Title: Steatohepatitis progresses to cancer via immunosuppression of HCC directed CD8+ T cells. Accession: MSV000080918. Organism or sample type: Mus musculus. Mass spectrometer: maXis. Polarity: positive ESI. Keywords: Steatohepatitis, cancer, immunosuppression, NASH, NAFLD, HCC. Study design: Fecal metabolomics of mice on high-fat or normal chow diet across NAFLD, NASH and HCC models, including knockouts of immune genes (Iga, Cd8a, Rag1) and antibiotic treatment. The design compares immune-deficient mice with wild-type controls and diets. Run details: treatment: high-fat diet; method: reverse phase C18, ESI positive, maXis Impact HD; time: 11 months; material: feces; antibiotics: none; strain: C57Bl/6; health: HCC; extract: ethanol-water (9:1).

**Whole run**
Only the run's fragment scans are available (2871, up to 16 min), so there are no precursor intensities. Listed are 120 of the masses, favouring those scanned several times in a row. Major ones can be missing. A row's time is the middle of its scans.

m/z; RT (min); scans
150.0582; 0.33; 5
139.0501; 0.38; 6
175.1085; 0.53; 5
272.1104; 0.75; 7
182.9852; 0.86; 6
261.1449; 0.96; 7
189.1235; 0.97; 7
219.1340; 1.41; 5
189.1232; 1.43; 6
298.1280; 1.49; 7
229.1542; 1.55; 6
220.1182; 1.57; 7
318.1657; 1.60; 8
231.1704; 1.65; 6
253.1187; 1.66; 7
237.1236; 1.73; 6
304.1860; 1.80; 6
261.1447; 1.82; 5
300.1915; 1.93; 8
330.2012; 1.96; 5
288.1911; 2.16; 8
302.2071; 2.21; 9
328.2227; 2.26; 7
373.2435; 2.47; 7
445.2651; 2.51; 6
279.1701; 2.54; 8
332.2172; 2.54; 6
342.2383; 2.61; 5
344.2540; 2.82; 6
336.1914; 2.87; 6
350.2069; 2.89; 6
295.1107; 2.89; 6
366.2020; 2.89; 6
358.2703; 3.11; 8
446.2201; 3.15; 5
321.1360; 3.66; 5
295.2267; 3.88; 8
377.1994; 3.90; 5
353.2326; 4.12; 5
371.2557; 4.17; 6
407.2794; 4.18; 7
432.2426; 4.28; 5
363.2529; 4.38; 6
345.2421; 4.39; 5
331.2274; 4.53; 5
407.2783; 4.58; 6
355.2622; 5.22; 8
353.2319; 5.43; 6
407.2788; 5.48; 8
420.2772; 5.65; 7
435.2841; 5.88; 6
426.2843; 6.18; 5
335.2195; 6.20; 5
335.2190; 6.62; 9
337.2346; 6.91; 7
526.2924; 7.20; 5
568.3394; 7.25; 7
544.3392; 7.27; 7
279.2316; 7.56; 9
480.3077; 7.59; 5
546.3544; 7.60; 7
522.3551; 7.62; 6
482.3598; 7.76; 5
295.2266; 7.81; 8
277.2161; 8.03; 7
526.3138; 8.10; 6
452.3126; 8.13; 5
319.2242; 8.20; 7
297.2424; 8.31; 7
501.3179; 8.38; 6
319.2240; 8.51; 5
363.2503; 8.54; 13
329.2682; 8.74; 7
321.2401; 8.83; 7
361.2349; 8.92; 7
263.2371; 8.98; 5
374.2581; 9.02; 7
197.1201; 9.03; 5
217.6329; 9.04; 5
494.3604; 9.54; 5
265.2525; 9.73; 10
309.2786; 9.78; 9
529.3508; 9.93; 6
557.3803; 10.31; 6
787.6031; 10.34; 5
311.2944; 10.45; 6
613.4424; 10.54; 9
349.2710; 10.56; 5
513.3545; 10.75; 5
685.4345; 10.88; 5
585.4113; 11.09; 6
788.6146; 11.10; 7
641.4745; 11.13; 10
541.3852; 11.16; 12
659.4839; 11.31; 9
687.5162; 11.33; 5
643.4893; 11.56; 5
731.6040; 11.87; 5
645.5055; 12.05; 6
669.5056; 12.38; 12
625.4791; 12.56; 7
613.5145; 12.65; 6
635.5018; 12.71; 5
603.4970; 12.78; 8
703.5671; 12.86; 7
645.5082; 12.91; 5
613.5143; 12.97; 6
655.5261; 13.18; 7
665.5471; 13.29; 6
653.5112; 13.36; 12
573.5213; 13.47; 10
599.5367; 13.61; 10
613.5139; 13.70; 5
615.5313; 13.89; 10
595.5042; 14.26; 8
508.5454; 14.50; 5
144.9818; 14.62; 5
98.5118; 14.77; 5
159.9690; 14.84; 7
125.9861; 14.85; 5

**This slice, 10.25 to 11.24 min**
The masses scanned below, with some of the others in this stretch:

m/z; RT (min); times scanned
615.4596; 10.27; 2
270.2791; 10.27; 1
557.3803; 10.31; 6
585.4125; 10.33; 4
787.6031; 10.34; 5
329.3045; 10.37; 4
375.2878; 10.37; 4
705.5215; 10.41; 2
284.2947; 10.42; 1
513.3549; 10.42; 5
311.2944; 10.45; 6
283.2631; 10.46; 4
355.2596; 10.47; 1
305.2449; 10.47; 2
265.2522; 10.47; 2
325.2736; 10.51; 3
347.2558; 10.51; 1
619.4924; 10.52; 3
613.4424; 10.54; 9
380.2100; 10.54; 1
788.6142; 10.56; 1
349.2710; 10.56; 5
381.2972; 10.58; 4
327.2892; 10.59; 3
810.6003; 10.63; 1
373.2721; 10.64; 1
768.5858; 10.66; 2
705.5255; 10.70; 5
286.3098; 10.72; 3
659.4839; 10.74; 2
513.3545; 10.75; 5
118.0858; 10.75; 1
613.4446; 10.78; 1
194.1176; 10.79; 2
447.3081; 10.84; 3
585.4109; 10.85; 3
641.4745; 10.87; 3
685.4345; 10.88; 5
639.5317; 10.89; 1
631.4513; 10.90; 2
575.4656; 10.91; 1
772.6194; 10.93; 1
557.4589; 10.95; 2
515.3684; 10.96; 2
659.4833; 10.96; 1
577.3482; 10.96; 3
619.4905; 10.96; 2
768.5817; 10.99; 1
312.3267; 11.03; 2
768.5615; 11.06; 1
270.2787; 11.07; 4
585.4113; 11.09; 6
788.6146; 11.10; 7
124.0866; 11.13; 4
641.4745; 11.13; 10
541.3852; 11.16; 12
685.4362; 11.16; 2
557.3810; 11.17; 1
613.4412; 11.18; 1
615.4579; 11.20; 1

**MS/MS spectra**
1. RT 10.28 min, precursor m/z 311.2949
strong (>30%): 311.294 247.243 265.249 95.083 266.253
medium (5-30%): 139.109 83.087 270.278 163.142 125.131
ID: Ion formula C20H39O2+; adduct and structure open. Much of the strong signal is not assigned to this ion.

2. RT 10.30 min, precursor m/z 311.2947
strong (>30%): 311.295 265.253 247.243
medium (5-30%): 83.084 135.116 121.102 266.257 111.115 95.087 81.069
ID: Likely formula C20H38O2 ([M+H]+, ion C20H39O2+).

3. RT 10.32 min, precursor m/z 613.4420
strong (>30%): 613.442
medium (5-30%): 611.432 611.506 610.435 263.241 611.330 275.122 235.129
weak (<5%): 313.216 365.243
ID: No confident match or formula.

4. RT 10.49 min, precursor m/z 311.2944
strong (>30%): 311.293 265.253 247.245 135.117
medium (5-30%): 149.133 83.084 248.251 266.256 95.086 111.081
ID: Ion formula C20H39O2+; adduct and structure open. A better scan would help confirm this.

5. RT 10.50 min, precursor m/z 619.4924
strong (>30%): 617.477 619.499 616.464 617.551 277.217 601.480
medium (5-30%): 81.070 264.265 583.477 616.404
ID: Neutral losses: H2O to 601.480. Small ions: 81.070 C6H9+.

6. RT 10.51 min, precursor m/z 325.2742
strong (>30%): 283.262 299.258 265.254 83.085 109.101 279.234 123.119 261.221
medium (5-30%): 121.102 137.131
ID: Best ion formula, uncertain: C20H37O3+.

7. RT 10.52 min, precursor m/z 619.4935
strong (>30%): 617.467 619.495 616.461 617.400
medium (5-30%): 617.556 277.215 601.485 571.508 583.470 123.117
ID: Ion formula C38H67O6+; adduct and structure open.

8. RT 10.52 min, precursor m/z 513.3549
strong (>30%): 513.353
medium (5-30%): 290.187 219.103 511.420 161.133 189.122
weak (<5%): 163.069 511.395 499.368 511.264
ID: Best ion formula, uncertain: C30H50NaO5+. A better scan would help confirm this.

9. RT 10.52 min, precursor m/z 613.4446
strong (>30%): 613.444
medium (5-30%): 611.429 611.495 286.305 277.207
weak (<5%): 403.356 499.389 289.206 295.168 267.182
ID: Best ion formula, uncertain: C38H61O6+. A better scan would help confirm this.

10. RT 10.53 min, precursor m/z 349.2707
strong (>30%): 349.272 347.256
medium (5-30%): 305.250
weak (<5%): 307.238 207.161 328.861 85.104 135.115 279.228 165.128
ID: Ion formula C20H38NaO3+; adduct and structure open. This ion alone may not settle the call.

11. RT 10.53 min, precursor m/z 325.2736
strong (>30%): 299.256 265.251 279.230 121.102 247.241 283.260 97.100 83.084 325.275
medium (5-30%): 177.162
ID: Ion formula C20H37O3+; adduct and structure open. Estimated probability 0.97.
Annotated peaks: 83.084 = C6H11+ | 97.100 = C7H13+ | 121.102 = C9H13+ | 247.241 = C18H31+ (loss of C2H6O3) | 265.251 = C18H33O+ (loss of C2H4O2) | 279.230 = C18H31O2+ (loss of C2H6O) | 325.275 = C20H37O3+ precursor

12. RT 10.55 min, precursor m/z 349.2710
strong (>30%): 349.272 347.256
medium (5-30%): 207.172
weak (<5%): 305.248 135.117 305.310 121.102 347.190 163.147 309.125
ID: Ion formula C20H38NaO3+; adduct and structure open. This ion alone may not settle the call.

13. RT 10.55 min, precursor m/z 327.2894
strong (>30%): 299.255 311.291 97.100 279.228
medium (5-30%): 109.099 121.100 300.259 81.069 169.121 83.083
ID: Best ion formula, uncertain: C20H39O3+. A better scan would help confirm this. Much of the strong signal is not assigned to this ion.

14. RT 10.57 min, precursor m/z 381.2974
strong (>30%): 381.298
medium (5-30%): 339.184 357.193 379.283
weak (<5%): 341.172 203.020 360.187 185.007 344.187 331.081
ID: Best ion formula, uncertain: C21H42NaO4+. A better scan would help confirm this.

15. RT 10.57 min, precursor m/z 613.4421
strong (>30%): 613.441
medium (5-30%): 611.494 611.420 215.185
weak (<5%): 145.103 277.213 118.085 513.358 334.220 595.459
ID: Not annotated.

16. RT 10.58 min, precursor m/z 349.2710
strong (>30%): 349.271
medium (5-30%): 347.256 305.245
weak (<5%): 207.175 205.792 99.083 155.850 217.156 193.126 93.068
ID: Ion formula C20H38NaO3+; adduct and structure open. This ion alone may not settle the call.

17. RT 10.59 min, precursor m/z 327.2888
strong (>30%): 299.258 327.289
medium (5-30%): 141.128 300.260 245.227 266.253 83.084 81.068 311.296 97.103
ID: Best ion formula, uncertain: C20H39O3+. A better scan would help confirm this.

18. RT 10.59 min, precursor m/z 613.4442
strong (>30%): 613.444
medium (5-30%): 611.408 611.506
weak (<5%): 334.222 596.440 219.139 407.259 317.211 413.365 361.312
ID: Best ion formula, uncertain: C38H61O6+. A better scan would help confirm this.

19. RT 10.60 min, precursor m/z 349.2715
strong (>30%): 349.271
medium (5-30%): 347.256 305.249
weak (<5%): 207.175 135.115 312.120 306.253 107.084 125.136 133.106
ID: Ion formula C20H38NaO3+; adduct and structure open. This ion alone may not settle the call.

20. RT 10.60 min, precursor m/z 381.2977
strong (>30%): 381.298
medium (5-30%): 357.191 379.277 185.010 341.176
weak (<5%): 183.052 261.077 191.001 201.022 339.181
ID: Best ion formula, uncertain: C21H42NaO4+. A better scan would help confirm this.

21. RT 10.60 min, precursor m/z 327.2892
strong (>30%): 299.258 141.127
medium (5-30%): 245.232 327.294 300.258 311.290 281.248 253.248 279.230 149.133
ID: Best ion formula, uncertain: C20H39O3+. Estimated probability 0.83.
Annotated peaks: 141.127 = C9H17O+ (loss of C11H22O2) | 149.133 = C11H17+ | 279.230 = C18H31O2+ | 281.248 = C18H33O2+ (loss of C2H6O) | 299.258 = C18H35O3+ (loss of C2H4)

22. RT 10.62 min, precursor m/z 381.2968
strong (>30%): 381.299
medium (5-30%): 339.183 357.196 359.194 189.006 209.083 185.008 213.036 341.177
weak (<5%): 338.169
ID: Best ion formula, uncertain: C21H42NaO4+. A better scan would help confirm this.

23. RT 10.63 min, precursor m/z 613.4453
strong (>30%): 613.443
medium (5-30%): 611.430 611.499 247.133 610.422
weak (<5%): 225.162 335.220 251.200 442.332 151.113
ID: Best ion formula, uncertain: C38H61O6+.

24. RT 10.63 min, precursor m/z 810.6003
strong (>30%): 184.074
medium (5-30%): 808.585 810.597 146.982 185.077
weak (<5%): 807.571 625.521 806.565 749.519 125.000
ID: Ion formula C46H85NO8P+; adduct and structure open. A better scan would help confirm this.

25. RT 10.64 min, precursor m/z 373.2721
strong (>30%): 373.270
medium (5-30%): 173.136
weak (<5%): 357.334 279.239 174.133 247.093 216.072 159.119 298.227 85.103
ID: No confident match or formula.

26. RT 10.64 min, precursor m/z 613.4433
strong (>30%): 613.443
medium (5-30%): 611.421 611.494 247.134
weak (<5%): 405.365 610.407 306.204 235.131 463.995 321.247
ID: Best ion formula, uncertain: C38H61O6+. A better scan would help confirm this.

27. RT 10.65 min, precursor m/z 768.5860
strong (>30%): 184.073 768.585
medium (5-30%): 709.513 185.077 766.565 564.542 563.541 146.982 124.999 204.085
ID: A weak lead: PC O-36:4, C44H82NO7P, [M+H]+. A better scan would help confirm this. Estimated probability 0.62.
Annotated peaks: 124.999 = C2H6O4P+ | 184.073 = C5H15NO4P+ | 709.513 = C41H74O7P+ (loss of C3H9N) | 768.585 = C44H83NO7P+ precursor

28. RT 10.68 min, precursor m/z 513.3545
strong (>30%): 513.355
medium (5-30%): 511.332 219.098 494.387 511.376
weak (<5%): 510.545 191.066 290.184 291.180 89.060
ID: Best ion formula, uncertain: C30H50NaO5+. A better scan would help confirm this.

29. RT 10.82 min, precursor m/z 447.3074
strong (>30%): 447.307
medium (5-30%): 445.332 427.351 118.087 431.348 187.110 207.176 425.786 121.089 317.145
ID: Unassigned.

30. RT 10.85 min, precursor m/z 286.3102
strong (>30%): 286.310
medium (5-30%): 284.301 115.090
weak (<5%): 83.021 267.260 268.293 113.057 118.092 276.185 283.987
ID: Best ion formula, uncertain: C18H40NO+. A better scan would help confirm this.

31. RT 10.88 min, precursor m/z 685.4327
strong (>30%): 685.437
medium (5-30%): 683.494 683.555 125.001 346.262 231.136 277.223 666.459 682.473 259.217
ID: Best ion formula, uncertain: C42H63NaO4P+. This ion alone may not settle the call.

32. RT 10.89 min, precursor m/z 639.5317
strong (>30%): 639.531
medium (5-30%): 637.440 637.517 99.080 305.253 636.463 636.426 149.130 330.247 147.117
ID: Small ions: 147.117 C11H15+, 99.080 C6H11O+.

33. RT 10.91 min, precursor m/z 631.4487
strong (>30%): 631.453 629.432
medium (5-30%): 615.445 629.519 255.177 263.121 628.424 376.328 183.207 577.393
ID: Unknown.

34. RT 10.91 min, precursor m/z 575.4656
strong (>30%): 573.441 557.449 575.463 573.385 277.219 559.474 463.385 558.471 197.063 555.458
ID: Best ion formula, uncertain: C36H63O5+. A better scan would help confirm this. Much of the strong signal is not assigned to this ion.

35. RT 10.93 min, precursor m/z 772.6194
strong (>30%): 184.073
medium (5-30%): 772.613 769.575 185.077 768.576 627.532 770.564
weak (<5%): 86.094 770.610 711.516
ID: Likely the lipid PC O-36:2 (C44H86NO7P, [M+H]+). A better scan would help confirm this. Estimated probability 0.81.
Annotated peaks: 184.073 = C5H15NO4P+ | 627.532 = C41H71O4+ | 772.613 = C44H87NO7P+ precursor

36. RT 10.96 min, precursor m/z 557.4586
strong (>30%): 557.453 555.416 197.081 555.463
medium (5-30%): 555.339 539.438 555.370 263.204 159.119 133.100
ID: Best ion formula, uncertain: C36H61O4+. A better scan would help confirm this.

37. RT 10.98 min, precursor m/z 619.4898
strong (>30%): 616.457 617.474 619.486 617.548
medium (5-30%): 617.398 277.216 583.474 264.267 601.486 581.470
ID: Best ion formula, uncertain: C38H67O6+. A better scan would help confirm this. Much of the strong signal is not assigned to this ion.

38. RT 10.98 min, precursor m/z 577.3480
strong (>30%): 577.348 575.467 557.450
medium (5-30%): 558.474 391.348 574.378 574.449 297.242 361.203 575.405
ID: Best ion formula, uncertain: C34H50NaO6+. This ion alone may not settle the call.

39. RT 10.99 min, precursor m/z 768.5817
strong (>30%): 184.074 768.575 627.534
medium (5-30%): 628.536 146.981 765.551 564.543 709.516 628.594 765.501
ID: Best ion formula, uncertain: C44H81NO7P+. What was isolated is the M+2 isotope of that ion. Estimated probability 0.57.

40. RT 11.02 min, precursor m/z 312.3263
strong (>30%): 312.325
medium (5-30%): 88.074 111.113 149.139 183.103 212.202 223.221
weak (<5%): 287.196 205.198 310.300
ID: Ion formula C20H42NO+; adduct and structure open. A better scan would help confirm this.

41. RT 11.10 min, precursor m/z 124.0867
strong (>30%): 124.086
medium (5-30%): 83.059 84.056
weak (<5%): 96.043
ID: Ion formula C6H10N3+; adduct and structure open. A better scan would help confirm this.

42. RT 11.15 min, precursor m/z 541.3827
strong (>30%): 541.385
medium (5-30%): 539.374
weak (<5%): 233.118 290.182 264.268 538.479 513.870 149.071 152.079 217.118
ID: Not annotated.

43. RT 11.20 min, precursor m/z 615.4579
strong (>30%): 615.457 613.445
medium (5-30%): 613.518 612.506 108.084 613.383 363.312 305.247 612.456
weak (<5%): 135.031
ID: Best ion formula, uncertain: C36H64NaO6+. A better scan would help confirm this.

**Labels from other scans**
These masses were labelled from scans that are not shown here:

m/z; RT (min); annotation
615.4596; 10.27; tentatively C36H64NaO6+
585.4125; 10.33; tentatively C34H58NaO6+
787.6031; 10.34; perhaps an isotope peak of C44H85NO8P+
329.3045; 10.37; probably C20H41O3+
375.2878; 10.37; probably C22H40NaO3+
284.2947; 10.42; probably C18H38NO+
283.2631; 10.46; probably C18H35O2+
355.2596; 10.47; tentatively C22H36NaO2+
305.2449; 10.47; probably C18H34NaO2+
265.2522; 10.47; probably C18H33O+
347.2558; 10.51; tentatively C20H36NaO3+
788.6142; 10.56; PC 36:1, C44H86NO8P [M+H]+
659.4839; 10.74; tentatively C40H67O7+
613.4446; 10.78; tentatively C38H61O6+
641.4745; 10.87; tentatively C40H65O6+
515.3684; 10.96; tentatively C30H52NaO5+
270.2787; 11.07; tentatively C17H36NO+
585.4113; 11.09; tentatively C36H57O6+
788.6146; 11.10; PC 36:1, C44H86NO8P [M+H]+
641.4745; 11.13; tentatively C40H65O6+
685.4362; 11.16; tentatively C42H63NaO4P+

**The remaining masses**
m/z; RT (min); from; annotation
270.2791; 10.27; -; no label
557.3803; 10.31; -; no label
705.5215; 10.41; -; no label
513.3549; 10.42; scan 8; tentatively C30H50NaO5+
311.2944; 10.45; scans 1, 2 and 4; probably C20H38O2 [M+H]+
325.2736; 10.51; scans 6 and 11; tentatively C20H37O3+
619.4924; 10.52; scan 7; probably C38H67O6+
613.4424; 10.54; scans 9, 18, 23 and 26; tentatively C38H61O6+
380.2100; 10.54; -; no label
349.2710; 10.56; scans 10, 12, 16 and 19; probably C20H38NaO3+
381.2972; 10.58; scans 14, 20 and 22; tentatively C21H42NaO4+
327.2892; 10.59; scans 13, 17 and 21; tentatively C20H39O3+ (the spectrum may be mixed)
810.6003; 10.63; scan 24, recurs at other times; probably C46H85NO8P+ (perhaps background, or a peak's tail)
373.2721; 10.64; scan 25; no label
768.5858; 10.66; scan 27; tentatively PC O-36:4, C44H82NO7P [M+H]+
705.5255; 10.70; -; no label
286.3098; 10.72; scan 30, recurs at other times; tentatively C18H40NO+ (perhaps background, or a peak's tail)
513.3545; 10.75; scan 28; tentatively C30H50NaO5+
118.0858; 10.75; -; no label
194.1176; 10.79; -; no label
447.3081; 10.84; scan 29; no label
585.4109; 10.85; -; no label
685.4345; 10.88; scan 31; tentatively C42H63NaO4P+
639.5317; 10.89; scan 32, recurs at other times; no label (perhaps background, or a peak's tail)
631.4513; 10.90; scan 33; no label
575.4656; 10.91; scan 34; tentatively C36H63O5+ (the spectrum may be mixed)
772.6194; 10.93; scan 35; likely PC O-36:2, C44H86NO7P [M+H]+
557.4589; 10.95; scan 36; tentatively C36H61O4+
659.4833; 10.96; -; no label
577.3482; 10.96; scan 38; tentatively C34H50NaO6+
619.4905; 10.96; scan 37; tentatively C38H67O6+ (the spectrum may be mixed)
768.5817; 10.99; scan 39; perhaps an isotope peak of C44H81NO7P+
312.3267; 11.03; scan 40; probably C20H42NO+
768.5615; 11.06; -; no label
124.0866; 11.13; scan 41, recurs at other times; probably C6H10N3+ (perhaps background, or a peak's tail)
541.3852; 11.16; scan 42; no label
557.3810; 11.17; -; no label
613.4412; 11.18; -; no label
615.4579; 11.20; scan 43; tentatively C36H64NaO6+